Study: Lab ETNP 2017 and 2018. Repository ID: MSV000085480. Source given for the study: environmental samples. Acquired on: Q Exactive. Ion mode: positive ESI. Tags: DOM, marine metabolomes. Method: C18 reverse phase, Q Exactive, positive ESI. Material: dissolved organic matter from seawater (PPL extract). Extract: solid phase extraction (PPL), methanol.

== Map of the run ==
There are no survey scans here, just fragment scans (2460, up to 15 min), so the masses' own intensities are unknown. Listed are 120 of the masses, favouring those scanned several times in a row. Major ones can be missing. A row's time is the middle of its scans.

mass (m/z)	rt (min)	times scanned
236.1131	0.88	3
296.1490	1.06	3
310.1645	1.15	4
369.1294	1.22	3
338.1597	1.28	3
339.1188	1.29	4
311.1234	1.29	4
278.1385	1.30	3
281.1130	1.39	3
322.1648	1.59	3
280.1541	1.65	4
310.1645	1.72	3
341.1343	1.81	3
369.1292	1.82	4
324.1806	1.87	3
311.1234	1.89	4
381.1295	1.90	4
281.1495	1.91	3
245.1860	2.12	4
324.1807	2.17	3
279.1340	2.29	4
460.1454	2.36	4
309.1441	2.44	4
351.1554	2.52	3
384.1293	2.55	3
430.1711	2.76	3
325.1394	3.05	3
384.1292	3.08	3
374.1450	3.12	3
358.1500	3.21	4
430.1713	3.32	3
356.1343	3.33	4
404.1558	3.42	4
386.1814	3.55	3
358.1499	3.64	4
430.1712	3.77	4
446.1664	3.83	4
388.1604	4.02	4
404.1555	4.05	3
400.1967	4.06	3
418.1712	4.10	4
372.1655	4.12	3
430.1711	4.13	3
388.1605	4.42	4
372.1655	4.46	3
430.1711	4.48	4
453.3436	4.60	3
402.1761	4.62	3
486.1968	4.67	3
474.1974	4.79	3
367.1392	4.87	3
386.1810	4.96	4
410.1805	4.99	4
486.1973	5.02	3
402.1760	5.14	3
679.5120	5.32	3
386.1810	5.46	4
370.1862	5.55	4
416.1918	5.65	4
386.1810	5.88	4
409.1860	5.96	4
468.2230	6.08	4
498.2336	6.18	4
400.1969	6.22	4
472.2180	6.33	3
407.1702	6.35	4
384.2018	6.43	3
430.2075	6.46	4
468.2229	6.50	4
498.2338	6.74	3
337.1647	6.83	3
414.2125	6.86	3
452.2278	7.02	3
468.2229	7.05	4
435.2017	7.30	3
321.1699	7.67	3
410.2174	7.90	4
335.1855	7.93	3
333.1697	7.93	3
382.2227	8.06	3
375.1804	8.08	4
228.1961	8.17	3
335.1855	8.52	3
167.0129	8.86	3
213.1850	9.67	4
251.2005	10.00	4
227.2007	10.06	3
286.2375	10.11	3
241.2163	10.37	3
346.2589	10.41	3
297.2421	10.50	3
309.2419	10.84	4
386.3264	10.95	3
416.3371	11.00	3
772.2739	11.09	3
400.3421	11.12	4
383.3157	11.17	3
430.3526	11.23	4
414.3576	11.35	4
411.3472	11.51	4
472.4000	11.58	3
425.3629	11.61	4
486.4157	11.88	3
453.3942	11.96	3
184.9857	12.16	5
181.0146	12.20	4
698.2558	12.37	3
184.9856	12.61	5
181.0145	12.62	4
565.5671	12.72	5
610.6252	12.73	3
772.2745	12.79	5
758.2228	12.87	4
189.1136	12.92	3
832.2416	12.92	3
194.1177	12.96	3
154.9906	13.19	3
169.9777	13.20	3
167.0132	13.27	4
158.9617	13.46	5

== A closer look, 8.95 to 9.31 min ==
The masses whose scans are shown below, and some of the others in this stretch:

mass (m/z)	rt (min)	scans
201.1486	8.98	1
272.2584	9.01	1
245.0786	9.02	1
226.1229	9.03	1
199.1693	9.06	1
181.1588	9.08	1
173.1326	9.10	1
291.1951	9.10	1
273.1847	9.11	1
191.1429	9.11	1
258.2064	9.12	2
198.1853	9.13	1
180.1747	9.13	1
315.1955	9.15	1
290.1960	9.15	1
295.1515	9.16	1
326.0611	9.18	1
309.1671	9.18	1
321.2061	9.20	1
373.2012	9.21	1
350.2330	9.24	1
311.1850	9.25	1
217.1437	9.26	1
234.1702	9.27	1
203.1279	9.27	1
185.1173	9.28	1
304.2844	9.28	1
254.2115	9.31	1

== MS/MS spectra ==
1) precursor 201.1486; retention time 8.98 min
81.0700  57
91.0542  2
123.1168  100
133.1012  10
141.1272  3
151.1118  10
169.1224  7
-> C11H21O3+; most likely C11H20O3 as [M+H]+. No structure assigned.
Assigned peaks:
169.1224 C10H17O2+ loss of CH4O
151.1118 C10H15O+
133.1012 C10H13+
123.1168 C9H15+ loss of C2H6O3
81.0700 C6H9+ loss of C5H12O3

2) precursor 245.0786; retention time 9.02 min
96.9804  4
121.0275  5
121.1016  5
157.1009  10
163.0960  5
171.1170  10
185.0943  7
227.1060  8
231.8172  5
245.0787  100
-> Ion formula probably C12H14NaO4+.

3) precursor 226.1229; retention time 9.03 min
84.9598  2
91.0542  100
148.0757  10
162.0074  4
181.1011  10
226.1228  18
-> Composition C15H16NO+; not identified further.
Assigned peaks:
226.1228 C15H16NO+ precursor
181.1011 C14H13+ loss of CH3NO
148.0757 C9H10NO+ loss of C6H6
91.0542 C7H7+ loss of C8H9NO

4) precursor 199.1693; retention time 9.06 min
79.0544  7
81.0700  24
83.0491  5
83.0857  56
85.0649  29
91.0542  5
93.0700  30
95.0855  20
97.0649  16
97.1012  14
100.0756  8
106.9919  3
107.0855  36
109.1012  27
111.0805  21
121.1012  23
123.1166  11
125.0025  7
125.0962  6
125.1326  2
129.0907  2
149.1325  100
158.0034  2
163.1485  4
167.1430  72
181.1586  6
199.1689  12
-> Composition C12H23O2+; not identified further.
Assigned peaks:
199.1689 C12H23O2+ precursor
181.1586 C12H21O+ loss of H2O
167.1430 C11H19O+ loss of CH4O
163.1485 C12H19+ loss of 2 H2O
149.1325 C11H17+
125.0962 C8H13O+ loss of C4H10O
123.1166 C9H15+ loss of C3H8O2
121.1012 C9H13+
111.0805 C7H11O+ loss of C5H12O
109.1012 C8H13+ loss of C4H10O2
107.0855 C8H11+
97.1012 C7H13+ loss of C5H10O2
97.0649 C6H9O+ loss of C6H14O
95.0855 C7H11+ loss of C5H12O2
93.0700 C7H9+
91.0542 C7H7+
85.0649 C5H9O+ loss of C7H14O
83.0857 C6H11+ loss of C6H12O2
83.0491 C5H7O+ loss of C7H16O
81.0700 C6H9+ loss of C6H14O2
79.0544 C6H7+

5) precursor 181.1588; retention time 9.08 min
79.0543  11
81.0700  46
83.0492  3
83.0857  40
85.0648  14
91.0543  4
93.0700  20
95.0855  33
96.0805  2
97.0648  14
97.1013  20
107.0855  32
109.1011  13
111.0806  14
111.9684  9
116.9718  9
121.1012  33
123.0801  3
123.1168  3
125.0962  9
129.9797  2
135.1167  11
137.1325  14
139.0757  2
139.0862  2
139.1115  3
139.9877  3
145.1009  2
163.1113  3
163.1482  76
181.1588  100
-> Composition C12H21O+; not identified further.
Assigned peaks:
181.1588 C12H21O+ precursor
163.1482 C12H19+ loss of H2O
137.1325 C10H17+ loss of C2H4O
135.1167 C10H15+ loss of C2H6O
125.0962 C8H13O+ loss of C4H8
123.1168 C9H15+ loss of C3H6O
121.1012 C9H13+ loss of C3H8O
111.0806 C7H11O+ loss of C5H10
109.1011 C8H13+ loss of C4H8O
107.0855 C8H11+ loss of C4H10O
97.1013 C7H13+ loss of C5H8O
97.0648 C6H9O+ loss of C6H12
95.0855 C7H11+ loss of C5H10O
93.0700 C7H9+ loss of C5H12O
91.0543 C7H7+
85.0648 C5H9O+ loss of C7H12
83.0857 C6H11+ loss of C6H10O
81.0700 C6H9+ loss of C6H12O
79.0543 C6H7+ loss of C6H14O

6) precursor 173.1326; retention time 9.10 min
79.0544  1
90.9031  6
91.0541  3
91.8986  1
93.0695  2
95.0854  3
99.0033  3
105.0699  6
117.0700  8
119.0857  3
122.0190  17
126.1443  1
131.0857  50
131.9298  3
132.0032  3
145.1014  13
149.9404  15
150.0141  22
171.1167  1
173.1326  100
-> Composition C13H17+; not identified further.
Possible structures for C13H18O [M+H-H2O]+ (probability):
1,4,4-trimethyl-2,3-dihydronaphthalen-1-ol, CC1(C)CCC(C)(O)c2ccccc21: 0.04
2-(5,6,7,8-tetrahydronaphthalen-2-yl)propan-2-ol, CC(C)(O)c1ccc2c(c1)CCCC2: 0.04
2-(5,6,7,8-tetrahydronaphthalen-1-yl)propan-2-ol, CC(C)(O)c1cccc2c1CCCC2: 0.03
none of these: 0.89
Assigned peaks:
173.1326 C13H17+ precursor
145.1014 C11H13+ loss of C2H4
131.0857 C10H11+ loss of C3H6
119.0857 C9H11+ loss of C4H6
117.0700 C9H9+ loss of C4H8
105.0699 C8H9+ loss of C5H8
95.0854 C7H11+ loss of C6H6
91.0541 C7H7+ loss of C6H10

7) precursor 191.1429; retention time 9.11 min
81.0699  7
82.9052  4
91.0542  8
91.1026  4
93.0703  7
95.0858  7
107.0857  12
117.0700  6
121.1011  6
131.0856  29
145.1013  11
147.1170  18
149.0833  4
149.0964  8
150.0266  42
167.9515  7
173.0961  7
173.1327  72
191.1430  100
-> Composition C13H19O+; not identified further.
Assigned peaks:
191.1430 C13H19O+ precursor
173.1327 C13H17+ loss of H2O
149.0964 C10H13O+ loss of C3H6
147.1170 C11H15+ loss of C2H4O
145.1013 C11H13+ loss of C2H6O
131.0856 C10H11+ loss of C3H8O
121.1011 C9H13+ loss of C4H6O
117.0700 C9H9+ loss of C4H10O
107.0857 C8H11+ loss of C5H8O
95.0858 C7H11+ loss of C6H8O
93.0703 C7H9+ loss of C6H10O
91.0542 C7H7+ loss of C6H12O
81.0699 C6H9+ loss of C7H10O

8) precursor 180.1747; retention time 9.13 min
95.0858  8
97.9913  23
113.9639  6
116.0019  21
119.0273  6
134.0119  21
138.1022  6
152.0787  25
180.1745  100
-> Composition C12H22N+; not identified further. This scan alone may not settle the call.

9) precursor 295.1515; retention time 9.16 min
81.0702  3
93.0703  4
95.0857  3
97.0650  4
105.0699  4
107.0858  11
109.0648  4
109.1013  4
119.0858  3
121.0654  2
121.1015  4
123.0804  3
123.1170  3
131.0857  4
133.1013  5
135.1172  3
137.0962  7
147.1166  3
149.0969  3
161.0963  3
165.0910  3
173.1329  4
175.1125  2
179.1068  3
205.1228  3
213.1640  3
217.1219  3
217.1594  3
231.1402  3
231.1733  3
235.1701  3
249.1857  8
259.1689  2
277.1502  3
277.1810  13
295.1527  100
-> C14H24NaO5+; most likely C14H24O5 as [M+Na]+. No structure assigned. This ion alone may not settle the call.
Assigned peaks:
295.1527 C14H24NaO5+ precursor
217.1219 C14H17O2+
205.1228 C13H17O2+
179.1068 C11H15O2+
175.1125 C12H15O+
173.1329 C13H17+
165.0910 C10H13O2+
161.0963 C11H13O+
149.0969 C10H13O+
147.1166 C11H15+
137.0962 C9H13O+ loss of C5H11NaO4
135.1172 C10H15+ loss of C4H9NaO5
133.1013 C10H13+
131.0857 C10H11+
123.1170 C9H15+ loss of C5H9NaO5
123.0804 C8H11O+ loss of C6H13NaO4
121.1015 C9H13+ loss of C5H11NaO5
121.0654 C8H9O+
119.0858 C9H11+
109.1013 C8H13+ loss of C6H11NaO5
109.0648 C7H9O+ loss of C7H15NaO4
107.0858 C8H11+ loss of C6H13NaO5
105.0699 C8H9+
97.0650 C6H9O+ loss of C8H15NaO4
95.0857 C7H11+
93.0703 C7H9+
81.0702 C6H9+

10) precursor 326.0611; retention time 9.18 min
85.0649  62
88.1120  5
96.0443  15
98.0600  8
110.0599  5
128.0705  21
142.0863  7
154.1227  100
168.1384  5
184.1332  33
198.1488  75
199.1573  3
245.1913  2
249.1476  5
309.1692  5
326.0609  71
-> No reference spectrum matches. No confident formula. Small ions: 88.1120 C5H14N+, 85.0649 C5H9O+.

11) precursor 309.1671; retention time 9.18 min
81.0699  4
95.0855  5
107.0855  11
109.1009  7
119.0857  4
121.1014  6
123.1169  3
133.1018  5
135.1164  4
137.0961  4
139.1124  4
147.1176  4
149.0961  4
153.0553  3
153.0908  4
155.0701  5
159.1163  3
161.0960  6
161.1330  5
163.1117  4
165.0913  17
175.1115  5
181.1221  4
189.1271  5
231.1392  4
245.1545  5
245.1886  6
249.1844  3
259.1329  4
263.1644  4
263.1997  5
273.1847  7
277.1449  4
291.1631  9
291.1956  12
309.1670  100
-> Ion formula probably C15H26NaO5+. This ion alone may not settle the call.
Assigned peaks:
309.1670 C15H26NaO5+ precursor
231.1392 C15H19O2+
189.1271 C13H17O+
181.1221 C11H17O2+ loss of C4H9NaO3
175.1115 C12H15O+
165.0913 C10H13O2+
163.1117 C11H15O+
161.1330 C12H17+
161.0960 C11H13O+
159.1163 C12H15+
155.0701 C8H11O3+ loss of C7H15NaO2
153.0908 C9H13O2+ loss of C6H13NaO3
153.0553 C8H9O3+
149.0961 C10H13O+
147.1176 C11H15+
139.1124 C9H15O+ loss of C6H11NaO4
137.0961 C9H13O+ loss of C6H13NaO4
135.1164 C10H15+ loss of C5H11NaO5
133.1018 C10H13+
123.1169 C9H15+ loss of C6H11NaO5
121.1014 C9H13+ loss of C6H13NaO5
119.0857 C9H11+
109.1009 C8H13+
107.0855 C8H11+
95.0855 C7H11+
81.0699 C6H9+

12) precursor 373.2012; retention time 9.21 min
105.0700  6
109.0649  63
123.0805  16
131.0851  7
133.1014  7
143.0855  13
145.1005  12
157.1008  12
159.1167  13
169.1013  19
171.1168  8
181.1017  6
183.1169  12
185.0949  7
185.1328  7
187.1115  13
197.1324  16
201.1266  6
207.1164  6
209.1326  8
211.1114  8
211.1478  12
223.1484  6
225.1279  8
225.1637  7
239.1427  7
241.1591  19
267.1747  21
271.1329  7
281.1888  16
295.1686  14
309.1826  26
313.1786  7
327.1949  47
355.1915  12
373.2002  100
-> C22H29O5+; most likely C22H28O5 as [M+H]+. No structure assigned.
Assigned peaks:
373.2002 C22H29O5+ precursor
355.1915 C22H27O4+ loss of H2O
327.1949 C21H27O3+ loss of CH2O2
313.1786 C20H25O3+ loss of C2H4O2
295.1686 C20H23O2+ loss of C2H6O3
281.1888 C20H25O+ loss of C2H4O4
271.1329 C17H19O3+ loss of C5H10O2
267.1747 C19H23O+ loss of C3H6O4
241.1591 C17H21O+ loss of C5H8O4
239.1427 C17H19O+ loss of C5H10O4
225.1637 C17H21+ loss of C5H8O5
225.1279 C16H17O+ loss of C6H12O4
223.1484 C17H19+ loss of C5H10O5
211.1478 C16H19+ loss of C6H10O5
211.1114 C15H15O+ loss of C7H14O4
209.1326 C16H17+ loss of C6H12O5
207.1164 C16H15+ loss of C6H14O5
201.1266 C14H17O+ loss of C8H12O4
197.1324 C15H17+ loss of C7H12O5
187.1115 C13H15O+ loss of C9H14O4
185.1328 C14H17+ loss of C8H12O5
183.1169 C14H15+ loss of C8H14O5
181.1017 C14H13+ loss of C8H16O5
171.1168 C13H15+
169.1013 C13H13+
159.1167 C12H15+
157.1008 C12H13+
145.1005 C11H13+
143.0855 C11H11+
133.1014 C10H13+
131.0851 C10H11+
123.0805 C8H11O+
109.0649 C7H9O+
105.0700 C8H9+

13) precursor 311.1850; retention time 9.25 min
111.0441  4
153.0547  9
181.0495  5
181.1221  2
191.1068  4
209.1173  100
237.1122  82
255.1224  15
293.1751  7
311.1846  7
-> C17H27O5+; most likely C17H26O5 as [M+H]+. No structure assigned.
Assigned peaks:
311.1846 C17H27O5+ precursor
293.1751 C17H25O4+ loss of H2O
255.1224 C13H19O5+ loss of C4H8
237.1122 C13H17O4+ loss of C4H10O
209.1173 C12H17O3+ loss of C5H10O2
191.1068 C12H15O2+ loss of C5H12O3
181.0495 C9H9O4+ loss of C8H18O
153.0547 C8H9O3+ loss of C9H18O2

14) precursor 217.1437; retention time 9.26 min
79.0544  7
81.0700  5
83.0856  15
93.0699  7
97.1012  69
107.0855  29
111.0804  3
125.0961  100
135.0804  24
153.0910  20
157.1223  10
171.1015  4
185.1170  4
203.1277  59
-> [M+H]+ of C11H20O4, probably Dimethyl azelate, COC(=O)CCCCCCCC(=O)OC.
Possible structures for C11H20O4 [M+H]+ (probability):
Dimethyl azelate, COC(=O)CCCCCCCC(=O)OC: 0.71
10-Methoxy-10-oxodecanoic acid, COC(=O)CCCCCCCCC(=O)O: 0.04
none of these: 0.25
Assigned peaks:
203.1277 C10H19O4+ loss of CH2
171.1015 C9H15O3+ loss of C2H6O
157.1223 C9H17O2+ from *CCCCCCCC(=O)OC
153.0910 C9H13O2+
135.0804 C9H11O+
125.0961 C8H13O+ loss of C3H8O3
107.0855 C8H11+
97.1012 C7H13+ loss of C4H8O4
93.0699 C7H9+
83.0856 C6H11+ loss of C5H10O4
81.0700 C6H9+ loss of C5H12O4
79.0544 C6H7+

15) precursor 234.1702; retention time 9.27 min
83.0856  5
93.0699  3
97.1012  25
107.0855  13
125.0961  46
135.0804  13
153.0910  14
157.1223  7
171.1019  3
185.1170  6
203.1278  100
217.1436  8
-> Comes out with scan 14, and the two masses fit one molecule, C11H20O4, as [M+H]+ there and [M+NH4]+ here. So this ion is probably C11H24NO4+.
Assigned peaks:
217.1436 C11H21O4+ loss of NH3
203.1278 C10H19O4+ loss of CH5N
185.1170 C10H17O3+
157.1223 C9H17O2+ loss of C2H7NO2
153.0910 C9H13O2+
135.0804 C9H11O+
125.0961 C8H13O+
107.0855 C8H11+
97.1012 C7H13+ loss of C4H11NO4
83.0856 C6H11+ loss of C5H13NO4

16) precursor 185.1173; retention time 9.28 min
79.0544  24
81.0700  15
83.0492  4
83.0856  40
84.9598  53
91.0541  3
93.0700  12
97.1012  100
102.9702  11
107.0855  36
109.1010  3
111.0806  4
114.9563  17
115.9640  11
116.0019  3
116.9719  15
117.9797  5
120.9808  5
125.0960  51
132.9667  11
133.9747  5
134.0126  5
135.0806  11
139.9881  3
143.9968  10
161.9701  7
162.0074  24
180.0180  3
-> Tentatively COC(=O)CCCCCCCC(=O)O (C10H18O4, [M+H-H2O]+).
Possible structures for C10H18O4 [M+H-H2O]+ (probability):
COC(=O)CCCCCCCC(=O)O: 0.56
Sebacic acid, O=C(O)CCCCCCCCC(=O)O: 0.06
none of these: 0.38
Assigned peaks:
135.0806 C9H11O+
125.0960 C8H13O+ loss of C2H4O2
111.0806 C7H11O+ loss of C3H6O2
107.0855 C8H11+ loss of C2H6O3
97.1012 C7H13+ loss of C3H4O3
93.0700 C7H9+ loss of C3H8O3
83.0856 C6H11+ loss of C4H6O3
83.0492 C5H7O+ loss of C5H10O2
81.0700 C6H9+ loss of C4H8O3
79.0544 C6H7+ loss of C4H10O3

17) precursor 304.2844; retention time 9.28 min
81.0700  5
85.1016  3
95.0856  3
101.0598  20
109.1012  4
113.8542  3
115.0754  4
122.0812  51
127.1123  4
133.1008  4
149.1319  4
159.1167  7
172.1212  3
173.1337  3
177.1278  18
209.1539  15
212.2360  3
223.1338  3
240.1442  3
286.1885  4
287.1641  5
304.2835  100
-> C17H38NO3+; most likely C17H37NO3 as [M+H]+. No structure assigned. This scan alone may not settle the call.
Possible structures for C17H37NO3 [M+H]+ (probability):
N,N-bis(2-hydroxyethyl)tridecan-1-amine oxide, CCCCCCCCCCCCC[N+]([O-])(CCO)CCO: 0.37
none of these: 0.63
Assigned peaks:
304.2835 C17H38NO3+ precursor
149.1319 C11H17+
133.1008 C10H13+
127.1123 C8H15O+
122.0812 C4H12NO3+ loss of C13H26
115.0754 C6H11O2+
109.1012 C8H13+
101.0598 C5H9O2+
95.0856 C7H11+
85.1016 C6H13+
81.0700 C6H9+

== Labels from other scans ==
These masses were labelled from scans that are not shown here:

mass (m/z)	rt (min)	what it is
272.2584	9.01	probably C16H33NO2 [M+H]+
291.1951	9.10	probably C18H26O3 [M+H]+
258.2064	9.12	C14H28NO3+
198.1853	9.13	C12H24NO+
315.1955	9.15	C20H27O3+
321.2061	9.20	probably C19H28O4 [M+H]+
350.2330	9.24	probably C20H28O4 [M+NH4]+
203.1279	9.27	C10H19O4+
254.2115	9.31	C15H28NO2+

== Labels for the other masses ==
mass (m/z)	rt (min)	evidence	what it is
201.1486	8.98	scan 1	probably C11H20O3 [M+H]+
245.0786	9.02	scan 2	tentatively C12H14NaO4+
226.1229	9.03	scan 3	C15H16NO+
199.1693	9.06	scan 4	C12H23O2+
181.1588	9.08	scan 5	C12H21O+
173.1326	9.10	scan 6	C13H17+
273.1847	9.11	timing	probably [M+H-H2O]+ of the molecule that gives 291.1951 (C18H26O3)
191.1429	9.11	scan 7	C13H19O+
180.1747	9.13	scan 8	probably C12H22N+
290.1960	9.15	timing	probably [M+NH4]+ of the molecule that gives 295.1515 (C14H24O5)
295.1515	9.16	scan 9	probably C14H24O5 [M+Na]+
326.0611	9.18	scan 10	no label
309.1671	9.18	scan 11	tentatively C15H26NaO5+
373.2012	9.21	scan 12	probably C22H28O5 [M+H]+
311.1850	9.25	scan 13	probably C17H26O5 [M+H]+
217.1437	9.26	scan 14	likely Dimethyl azelate, C11H20O4 [M+H]+
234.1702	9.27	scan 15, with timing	probably [M+NH4]+ of the molecule that gives 217.1437 (likely Dimethyl azelate)
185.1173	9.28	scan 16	tentatively COC(=O)CCCCCCCC(=O)O, C10H18O4 [M+H-H2O]+
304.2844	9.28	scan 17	probably C17H37NO3 [M+H]+

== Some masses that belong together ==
- At 9.10 min, 2 masses probably come from one molecule, C18H26O3: 291.1951 [M+H]+ and 273.1847 [M+H-H2O]+.
- At 9.16 min, 2 masses probably come from one molecule, C14H24O5: 295.1515 [M+Na]+ and 290.1960 [M+NH4]+.
- At 9.26 min, 2 masses probably come from one molecule, likely Dimethyl azelate (C11H20O4): 217.1437 [M+H]+ and 234.1702 [M+NH4]+.